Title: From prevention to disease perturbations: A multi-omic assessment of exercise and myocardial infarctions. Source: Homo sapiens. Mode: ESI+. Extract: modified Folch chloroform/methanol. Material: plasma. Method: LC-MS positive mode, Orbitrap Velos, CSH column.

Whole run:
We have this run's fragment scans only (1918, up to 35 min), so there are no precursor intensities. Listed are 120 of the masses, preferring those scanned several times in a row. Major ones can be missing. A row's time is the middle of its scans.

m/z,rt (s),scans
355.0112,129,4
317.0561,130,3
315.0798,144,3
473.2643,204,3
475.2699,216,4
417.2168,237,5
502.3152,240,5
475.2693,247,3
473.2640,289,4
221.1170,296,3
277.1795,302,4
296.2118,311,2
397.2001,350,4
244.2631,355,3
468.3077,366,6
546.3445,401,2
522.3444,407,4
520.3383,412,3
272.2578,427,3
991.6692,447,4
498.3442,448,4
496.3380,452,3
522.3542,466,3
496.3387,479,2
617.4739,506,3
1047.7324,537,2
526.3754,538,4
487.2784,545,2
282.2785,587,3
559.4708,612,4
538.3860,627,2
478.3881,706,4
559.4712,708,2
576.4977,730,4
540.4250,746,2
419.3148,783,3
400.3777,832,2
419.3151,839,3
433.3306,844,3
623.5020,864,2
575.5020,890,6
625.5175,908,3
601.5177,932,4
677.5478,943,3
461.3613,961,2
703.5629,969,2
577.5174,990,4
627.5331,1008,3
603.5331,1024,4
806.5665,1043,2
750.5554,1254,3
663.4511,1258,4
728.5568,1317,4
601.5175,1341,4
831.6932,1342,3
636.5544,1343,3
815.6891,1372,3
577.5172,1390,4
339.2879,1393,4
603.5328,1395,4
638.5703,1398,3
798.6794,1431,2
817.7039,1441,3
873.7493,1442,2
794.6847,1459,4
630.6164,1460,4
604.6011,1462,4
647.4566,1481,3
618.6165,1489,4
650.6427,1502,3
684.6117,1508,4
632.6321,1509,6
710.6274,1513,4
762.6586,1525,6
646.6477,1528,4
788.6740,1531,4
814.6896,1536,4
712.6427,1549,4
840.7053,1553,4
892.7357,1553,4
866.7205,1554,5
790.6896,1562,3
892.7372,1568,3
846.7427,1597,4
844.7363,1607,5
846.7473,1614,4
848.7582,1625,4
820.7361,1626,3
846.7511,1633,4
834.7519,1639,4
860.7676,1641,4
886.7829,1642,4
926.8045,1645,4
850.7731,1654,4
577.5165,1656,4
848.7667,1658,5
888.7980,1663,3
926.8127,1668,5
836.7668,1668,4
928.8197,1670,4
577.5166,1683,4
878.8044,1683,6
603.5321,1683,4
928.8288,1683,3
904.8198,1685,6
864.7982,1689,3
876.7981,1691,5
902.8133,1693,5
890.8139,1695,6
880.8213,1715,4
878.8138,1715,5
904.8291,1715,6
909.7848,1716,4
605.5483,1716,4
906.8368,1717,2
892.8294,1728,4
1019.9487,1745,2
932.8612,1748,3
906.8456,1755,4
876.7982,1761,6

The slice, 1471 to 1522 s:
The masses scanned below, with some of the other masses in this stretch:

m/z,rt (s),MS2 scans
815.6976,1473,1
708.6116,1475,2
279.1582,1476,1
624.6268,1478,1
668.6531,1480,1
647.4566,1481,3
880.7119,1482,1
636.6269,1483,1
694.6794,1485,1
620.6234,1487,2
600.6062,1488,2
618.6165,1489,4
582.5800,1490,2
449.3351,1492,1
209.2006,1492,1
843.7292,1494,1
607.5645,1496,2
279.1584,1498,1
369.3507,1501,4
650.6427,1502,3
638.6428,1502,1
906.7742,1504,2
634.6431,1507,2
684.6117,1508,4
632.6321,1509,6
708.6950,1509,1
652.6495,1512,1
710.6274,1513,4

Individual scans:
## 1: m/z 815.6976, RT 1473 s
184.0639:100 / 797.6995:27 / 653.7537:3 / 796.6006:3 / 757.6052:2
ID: Probably PE-Cer 45:1;O2, C47H95N2O6P, as [M+H]+. Estimated probability 0.72.

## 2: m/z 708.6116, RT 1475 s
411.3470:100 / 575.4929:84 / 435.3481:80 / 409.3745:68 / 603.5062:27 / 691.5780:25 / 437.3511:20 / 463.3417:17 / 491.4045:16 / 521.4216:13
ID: C43H82NO6+; most likely C43H78O6 as [M+NH4]+. No structure assigned.

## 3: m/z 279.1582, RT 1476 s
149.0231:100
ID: C16H23O4+; most likely C16H22O4 as [M+H]+. No structure assigned. This scan alone may not settle the call. Estimated probability 0.81.
Fragment ions: 149.0231: C8H5O3+
Candidates for C16H22O4 [M+H]+, with the chance of each: Dibutyl phthalate, CCCCOC(=O)c1ccccc1C(=O)OCCCC: 0.25; Diisobutyl phthalate, CC(C)COC(=O)c1ccccc1C(=O)OCC(C)C: 0.07; Octyl hydrogen phthalate, CCCCCCCCOC(=O)c1ccccc1C(=O)O: 0.05; other: 0.63

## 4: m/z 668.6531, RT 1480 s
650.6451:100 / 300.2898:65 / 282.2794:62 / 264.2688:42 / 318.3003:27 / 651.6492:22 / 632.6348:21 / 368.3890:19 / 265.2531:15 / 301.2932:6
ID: Probably Cer 42:0;O3, C42H85NO4, as [M+H]+. Estimated probability 0.71.
Fragment ions: 650.6451: C42H84NO3+; 632.6348: C42H82NO2+; 368.3890: C24H50NO+; 318.3003: C18H40NO3+; 300.2898: C18H38NO2+; 282.2794: C18H36NO+; 265.2531: C18H33O+; 264.2688: C18H34N+

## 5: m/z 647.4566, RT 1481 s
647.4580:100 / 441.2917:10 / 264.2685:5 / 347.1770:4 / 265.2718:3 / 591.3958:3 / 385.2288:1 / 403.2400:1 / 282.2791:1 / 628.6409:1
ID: C42H64O3P+; most likely C42H63O3P as [M+H]+. No structure assigned. Estimated probability 0.85.
Fragment ions: 647.4580: C42H64O3P+ precursor; 591.3958: C38H56O3P+; 403.2400: C24H36O3P+; 347.1770: C20H28O3P+

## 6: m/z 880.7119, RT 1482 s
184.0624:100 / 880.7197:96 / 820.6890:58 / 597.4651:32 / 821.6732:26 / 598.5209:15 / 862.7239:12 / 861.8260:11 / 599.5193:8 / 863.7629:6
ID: Ion formula probably C52H99NO7P+. This scan alone may not settle the call.

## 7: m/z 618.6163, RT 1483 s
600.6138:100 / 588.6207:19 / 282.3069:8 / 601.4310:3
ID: Ion formula probably C41H80NO2+. This scan alone may not settle the call.

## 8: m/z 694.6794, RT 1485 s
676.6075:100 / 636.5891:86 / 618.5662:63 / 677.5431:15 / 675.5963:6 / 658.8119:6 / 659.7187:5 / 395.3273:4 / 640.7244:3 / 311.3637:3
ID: Reads as inorganic or metal-containing ion. Estimated probability 0.65.

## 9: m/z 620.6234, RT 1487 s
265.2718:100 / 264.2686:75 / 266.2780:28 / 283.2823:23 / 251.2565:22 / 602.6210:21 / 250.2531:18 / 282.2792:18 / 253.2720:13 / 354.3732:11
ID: Ion formula probably C41H80NO2+. The selected precursor is its M+2 isotope peak.

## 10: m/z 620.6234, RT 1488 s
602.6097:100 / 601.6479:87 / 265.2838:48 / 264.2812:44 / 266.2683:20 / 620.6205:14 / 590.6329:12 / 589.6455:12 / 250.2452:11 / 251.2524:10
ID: Ion formula C41H80NO2+; adduct and structure open. The selected precursor is its M+2 isotope peak.

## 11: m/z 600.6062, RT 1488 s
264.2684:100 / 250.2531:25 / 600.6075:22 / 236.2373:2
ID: Tentatively the lipid Cer 41:1;O2 (C41H81NO3, [M+H-2H2O]+). Another ion of the same compound would help confirm this. Estimated probability 0.55.
Fragment ions: 600.6075: C41H78NO+ precursor; 264.2684: C18H34N+; 250.2531: C17H32N+

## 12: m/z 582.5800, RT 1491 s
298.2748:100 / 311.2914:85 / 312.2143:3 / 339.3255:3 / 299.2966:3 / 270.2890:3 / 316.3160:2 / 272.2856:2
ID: Ion formula probably C37H76NO3+. Estimated probability 0.72.
Fragment ions: 298.2748: C18H36NO2+

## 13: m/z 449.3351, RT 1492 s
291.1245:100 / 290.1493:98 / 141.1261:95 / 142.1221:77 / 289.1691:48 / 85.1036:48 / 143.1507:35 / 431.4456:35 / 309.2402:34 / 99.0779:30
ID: Ion formula probably C26H45N2O4+. This scan alone may not settle the call.

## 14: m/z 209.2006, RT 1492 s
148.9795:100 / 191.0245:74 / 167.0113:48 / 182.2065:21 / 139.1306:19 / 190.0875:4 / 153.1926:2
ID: Ion formula C13H25N2+; adduct and structure open. This scan alone may not settle the call. Much of the strong signal is not assigned to this ion.

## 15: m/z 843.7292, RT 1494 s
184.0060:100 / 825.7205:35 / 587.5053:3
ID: Ion formula probably C49H100N2O6P+. This scan alone may not settle the call.

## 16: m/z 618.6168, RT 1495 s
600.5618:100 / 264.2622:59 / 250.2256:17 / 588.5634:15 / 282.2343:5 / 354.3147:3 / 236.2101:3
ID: Ion formula C41H80NO2+; adduct and structure open. This scan alone may not settle the call. Much of the strong signal is not assigned to this ion.

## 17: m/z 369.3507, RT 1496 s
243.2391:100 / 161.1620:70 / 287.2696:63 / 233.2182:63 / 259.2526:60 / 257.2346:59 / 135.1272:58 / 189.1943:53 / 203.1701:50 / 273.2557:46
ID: Ion formula C27H45+; adduct and structure open. This scan alone may not settle the call. Much of the strong signal is not assigned to this ion.

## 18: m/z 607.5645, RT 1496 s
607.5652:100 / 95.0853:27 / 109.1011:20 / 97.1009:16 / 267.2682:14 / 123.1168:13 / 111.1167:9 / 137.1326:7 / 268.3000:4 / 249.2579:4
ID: Ion formula C39H75O4+; adduct and structure open. Estimated probability 1.00.
Fragment ions: 607.5652: C39H75O4+ precursor; 267.2682: C18H35O+; 249.2579: C18H33+; 137.1326: C10H17+; 123.1168: C9H15+; 111.1167: C8H15+; 109.1011: C8H13+; 97.1009: C7H13+; 95.0853: C7H11+

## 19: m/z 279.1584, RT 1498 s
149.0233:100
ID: C16H23O4+; most likely C16H22O4 as [M+H]+. No structure assigned. This scan alone may not settle the call. Estimated probability 0.72.
Fragment ions: 149.0233: C8H5O3+
Candidates for C16H22O4 [M+H]+, with the chance of each: Dibutyl phthalate, CCCCOC(=O)c1ccccc1C(=O)OCCCC: 0.25; Diisobutyl phthalate, CC(C)COC(=O)c1ccccc1C(=O)OCC(C)C: 0.06; Octyl hydrogen phthalate, CCCCCCCCOC(=O)c1ccccc1C(=O)O: 0.05; other: 0.64

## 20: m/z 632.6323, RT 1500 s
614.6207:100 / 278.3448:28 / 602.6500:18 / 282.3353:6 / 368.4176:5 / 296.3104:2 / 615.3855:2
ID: Ion formula probably C42H82NO2+. Estimated probability 0.72.
Fragment ions: 614.6207: C42H80NO+

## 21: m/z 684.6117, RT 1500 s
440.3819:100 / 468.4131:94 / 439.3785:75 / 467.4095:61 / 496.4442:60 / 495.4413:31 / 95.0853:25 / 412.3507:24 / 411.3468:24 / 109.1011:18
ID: Lipid: TG 38:0 (C41H78O6, [M+NH4]+). Only the total of carbons and double bonds is known.
Fragment ions: 495.4413: C31H59O4+; 467.4095: C29H55O4+; 439.3785: C27H51O4+; 411.3468: C25H47O4+; 109.1011: C8H13+; 95.0853: C7H11+

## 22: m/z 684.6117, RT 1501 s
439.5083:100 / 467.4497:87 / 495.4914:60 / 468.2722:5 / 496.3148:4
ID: Ion formula C41H82NO6+; adduct and structure open. This scan alone may not settle the call.

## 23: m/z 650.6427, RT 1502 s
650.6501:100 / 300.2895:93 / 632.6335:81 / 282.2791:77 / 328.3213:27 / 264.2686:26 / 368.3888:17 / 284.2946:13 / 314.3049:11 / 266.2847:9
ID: [M+H]+ of C42H83NO3. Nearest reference: Cer 18:1;O2/24:0; the fit is partial.
Fragment ions: 650.6501: C42H84NO3+ precursor; 632.6335: C42H82NO2+; 368.3888: C24H50NO+; 328.3213: C20H42NO2+; 300.2895: C18H38NO2+; 282.2791: C18H36NO+; 264.2686: C18H34N+

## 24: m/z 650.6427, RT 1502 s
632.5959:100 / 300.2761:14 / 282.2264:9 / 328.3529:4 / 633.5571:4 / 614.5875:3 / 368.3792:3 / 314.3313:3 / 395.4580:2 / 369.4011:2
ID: Ion formula C42H84NO3+; adduct and structure open. This scan alone may not settle the call. Much of the strong signal is not assigned to this ion.

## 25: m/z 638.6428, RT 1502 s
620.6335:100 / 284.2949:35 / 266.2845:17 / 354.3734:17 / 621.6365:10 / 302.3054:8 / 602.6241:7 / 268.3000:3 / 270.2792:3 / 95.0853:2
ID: Probably Cer 41:0;O2, C41H83NO3, as [M+H]+. Estimated probability 0.82.
Fragment ions: 620.6335: C41H82NO2+; 602.6241: C41H80NO+; 354.3734: C23H48NO+; 302.3054: C18H40NO2+; 284.2949: C18H38NO+; 266.2845: C18H36N+

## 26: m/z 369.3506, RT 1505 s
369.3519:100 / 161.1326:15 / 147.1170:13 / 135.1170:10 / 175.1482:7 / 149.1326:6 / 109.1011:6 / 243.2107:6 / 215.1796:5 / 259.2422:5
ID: Ion formula C27H45+; adduct and structure open. Estimated probability 1.00.
Fragment ions: 369.3519: C27H45+ precursor; 259.2422: C19H31+; 243.2107: C18H27+; 215.1796: C16H23+; 175.1482: C13H19+; 161.1326: C12H17+; 149.1326: C11H17+; 147.1170: C11H15+; 135.1170: C10H15+; 109.1011: C8H13+

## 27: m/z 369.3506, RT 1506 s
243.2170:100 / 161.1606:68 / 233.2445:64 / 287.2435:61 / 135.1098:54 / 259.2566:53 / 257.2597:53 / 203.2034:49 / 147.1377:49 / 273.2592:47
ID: Ion formula probably C27H45+. This scan alone may not settle the call. Much of the strong signal is not assigned to this ion.

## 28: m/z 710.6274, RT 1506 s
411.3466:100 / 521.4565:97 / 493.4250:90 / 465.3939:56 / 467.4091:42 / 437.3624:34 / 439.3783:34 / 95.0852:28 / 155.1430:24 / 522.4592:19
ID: [M+NH4]+ of TG 40:1, C43H80O6 (rule-based lipid annotation).
Fragment ions: 521.4565: C33H61O4+; 493.4250: C31H57O4+; 467.4091: C29H55O4+; 465.3939: C29H53O4+; 439.3783: C27H51O4+; 437.3624: C27H49O4+; 411.3466: C25H47O4+; 155.1430: C10H19O+; 95.0852: C7H11+

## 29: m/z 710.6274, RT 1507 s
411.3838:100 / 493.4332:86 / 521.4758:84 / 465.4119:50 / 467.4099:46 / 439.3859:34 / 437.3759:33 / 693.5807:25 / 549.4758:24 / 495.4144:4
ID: Ion formula C43H84NO6+; adduct and structure open. This scan alone may not settle the call.

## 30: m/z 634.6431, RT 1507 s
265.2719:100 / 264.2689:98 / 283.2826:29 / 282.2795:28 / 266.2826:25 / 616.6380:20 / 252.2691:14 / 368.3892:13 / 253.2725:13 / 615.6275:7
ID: Reads as inorganic or metal-containing ion. This scan alone may not settle the call. Estimated probability 0.78.

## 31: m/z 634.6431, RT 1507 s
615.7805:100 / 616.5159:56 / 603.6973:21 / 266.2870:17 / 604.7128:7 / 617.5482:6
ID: Reads as inorganic or metal-containing ion. Estimated probability 0.65.

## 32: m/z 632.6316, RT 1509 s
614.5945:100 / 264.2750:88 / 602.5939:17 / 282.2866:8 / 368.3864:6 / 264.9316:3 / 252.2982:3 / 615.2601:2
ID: Ion formula probably C42H82NO2+. This scan alone may not settle the call.

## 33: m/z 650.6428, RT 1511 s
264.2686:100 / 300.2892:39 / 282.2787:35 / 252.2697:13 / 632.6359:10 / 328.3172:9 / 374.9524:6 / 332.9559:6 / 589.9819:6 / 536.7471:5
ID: The fragments point to ceramide: Cer 18:1;O2/24:0, C42H83NO3, [M+H]+.
Fragment ions: 632.6359: C42H82NO2+; 300.2892: C18H38NO2+; 282.2787: C18H36NO+; 264.2686: C18H34N+

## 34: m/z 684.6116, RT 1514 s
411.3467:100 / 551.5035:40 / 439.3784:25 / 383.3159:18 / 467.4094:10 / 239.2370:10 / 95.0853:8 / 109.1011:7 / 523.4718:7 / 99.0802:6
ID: Lipid: TG 38:0 (C41H78O6, [M+NH4]+). Only the total of carbons and double bonds is known.
Fragment ions: 551.5035: C35H67O4+; 523.4718: C33H63O4+; 467.4094: C29H55O4+; 439.3784: C27H51O4+; 411.3467: C25H47O4+; 383.3159: C23H43O4+; 239.2370: C16H31O+; 109.1011: C8H13+; 99.0802: C6H11O+; 95.0853: C7H11+

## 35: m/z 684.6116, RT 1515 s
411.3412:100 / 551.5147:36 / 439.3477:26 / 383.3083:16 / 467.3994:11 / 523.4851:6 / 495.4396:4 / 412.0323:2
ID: Ion formula probably C41H82NO6+. Much of the strong signal is not assigned to this ion.

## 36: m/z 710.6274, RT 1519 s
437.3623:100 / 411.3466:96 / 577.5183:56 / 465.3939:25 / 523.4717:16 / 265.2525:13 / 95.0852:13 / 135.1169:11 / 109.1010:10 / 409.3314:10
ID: triacylglycerol; TG 40:1; C43H80O6; [M+NH4]+.
Fragment ions: 577.5183: C37H69O4+; 523.4717: C33H63O4+; 465.3939: C29H53O4+; 437.3623: C27H49O4+; 411.3466: C25H47O4+; 409.3314: C25H45O4+; 265.2525: C18H33O+; 135.1169: C10H15+; 109.1010: C8H13+; 95.0852: C7H11+

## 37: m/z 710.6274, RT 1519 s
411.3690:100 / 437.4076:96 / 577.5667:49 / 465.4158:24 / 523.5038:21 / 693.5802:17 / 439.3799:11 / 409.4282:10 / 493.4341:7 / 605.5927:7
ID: Ion formula probably C43H84NO6+. This scan alone may not settle the call.

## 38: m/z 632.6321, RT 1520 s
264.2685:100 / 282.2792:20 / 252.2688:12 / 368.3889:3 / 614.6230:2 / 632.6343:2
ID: Cer 18:1;O2/24:0, C42H83NO3, [M+H-H2O]+; ceramide by its class-specific fragments. Double-bond positions are not determined.
Fragment ions: 632.6343: C42H82NO2+ precursor; 282.2792: C18H36NO+; 264.2685: C18H34N+; 252.2688: C17H34N+

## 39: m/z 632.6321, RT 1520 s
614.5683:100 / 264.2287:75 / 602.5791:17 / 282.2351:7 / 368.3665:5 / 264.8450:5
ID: Ion formula C42H82NO2+; adduct and structure open. This scan alone may not settle the call. Much of the strong signal is not assigned to this ion.

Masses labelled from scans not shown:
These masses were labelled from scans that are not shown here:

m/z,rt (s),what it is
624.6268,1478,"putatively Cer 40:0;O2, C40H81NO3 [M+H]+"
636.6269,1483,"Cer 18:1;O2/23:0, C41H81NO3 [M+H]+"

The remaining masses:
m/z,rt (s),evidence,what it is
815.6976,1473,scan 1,"likely PE-Cer 45:1;O2, C47H95N2O6P [M+H]+"
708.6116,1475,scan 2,probably C43H78O6 [M+NH4]+
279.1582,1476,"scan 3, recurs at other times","probably C16H22O4 [M+H]+ (perhaps background, or a peak's tail)"
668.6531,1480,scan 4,"likely Cer 42:0;O3, C42H85NO4 [M+H]+"
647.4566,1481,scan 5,probably C42H63O3P [M+H]+
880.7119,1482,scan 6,tentatively C52H99NO7P+
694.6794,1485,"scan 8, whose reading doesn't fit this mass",unassigned
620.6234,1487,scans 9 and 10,perhaps an isotope peak of C41H80NO2+
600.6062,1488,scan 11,"tentatively Cer 41:1;O2, C41H81NO3 [M+H-2H2O]+"
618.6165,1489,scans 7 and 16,tentatively C41H80NO2+
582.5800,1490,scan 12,tentatively C37H76NO3+
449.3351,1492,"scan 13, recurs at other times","tentatively C26H45N2O4+ (perhaps background, or a peak's tail)"
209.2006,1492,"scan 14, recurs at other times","probably C13H25N2+ (the spectrum may be mixed) (perhaps background, or a peak's tail)"
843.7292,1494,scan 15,tentatively C49H100N2O6P+
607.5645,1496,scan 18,C39H75O4+
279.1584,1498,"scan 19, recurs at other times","probably C16H22O4 [M+H]+ (perhaps background, or a peak's tail)"
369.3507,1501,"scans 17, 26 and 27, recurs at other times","probably C27H45+ (the spectrum may be mixed) (perhaps background, or a peak's tail)"
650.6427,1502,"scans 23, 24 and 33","Cer 18:1;O2/24:0, C42H83NO3 [M+H]+"
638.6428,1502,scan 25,"likely Cer 41:0;O2, C41H83NO3 [M+H]+"
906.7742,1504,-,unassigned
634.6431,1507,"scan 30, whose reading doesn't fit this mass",unassigned
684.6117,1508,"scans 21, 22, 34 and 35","TG 38:0, C41H78O6 [M+NH4]+"
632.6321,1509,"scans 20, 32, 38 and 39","Cer 18:1;O2/24:0, C42H83NO3 [M+H-H2O]+"
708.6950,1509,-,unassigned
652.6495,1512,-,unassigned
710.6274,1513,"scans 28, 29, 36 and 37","TG 40:1, C43H80O6 [M+NH4]+"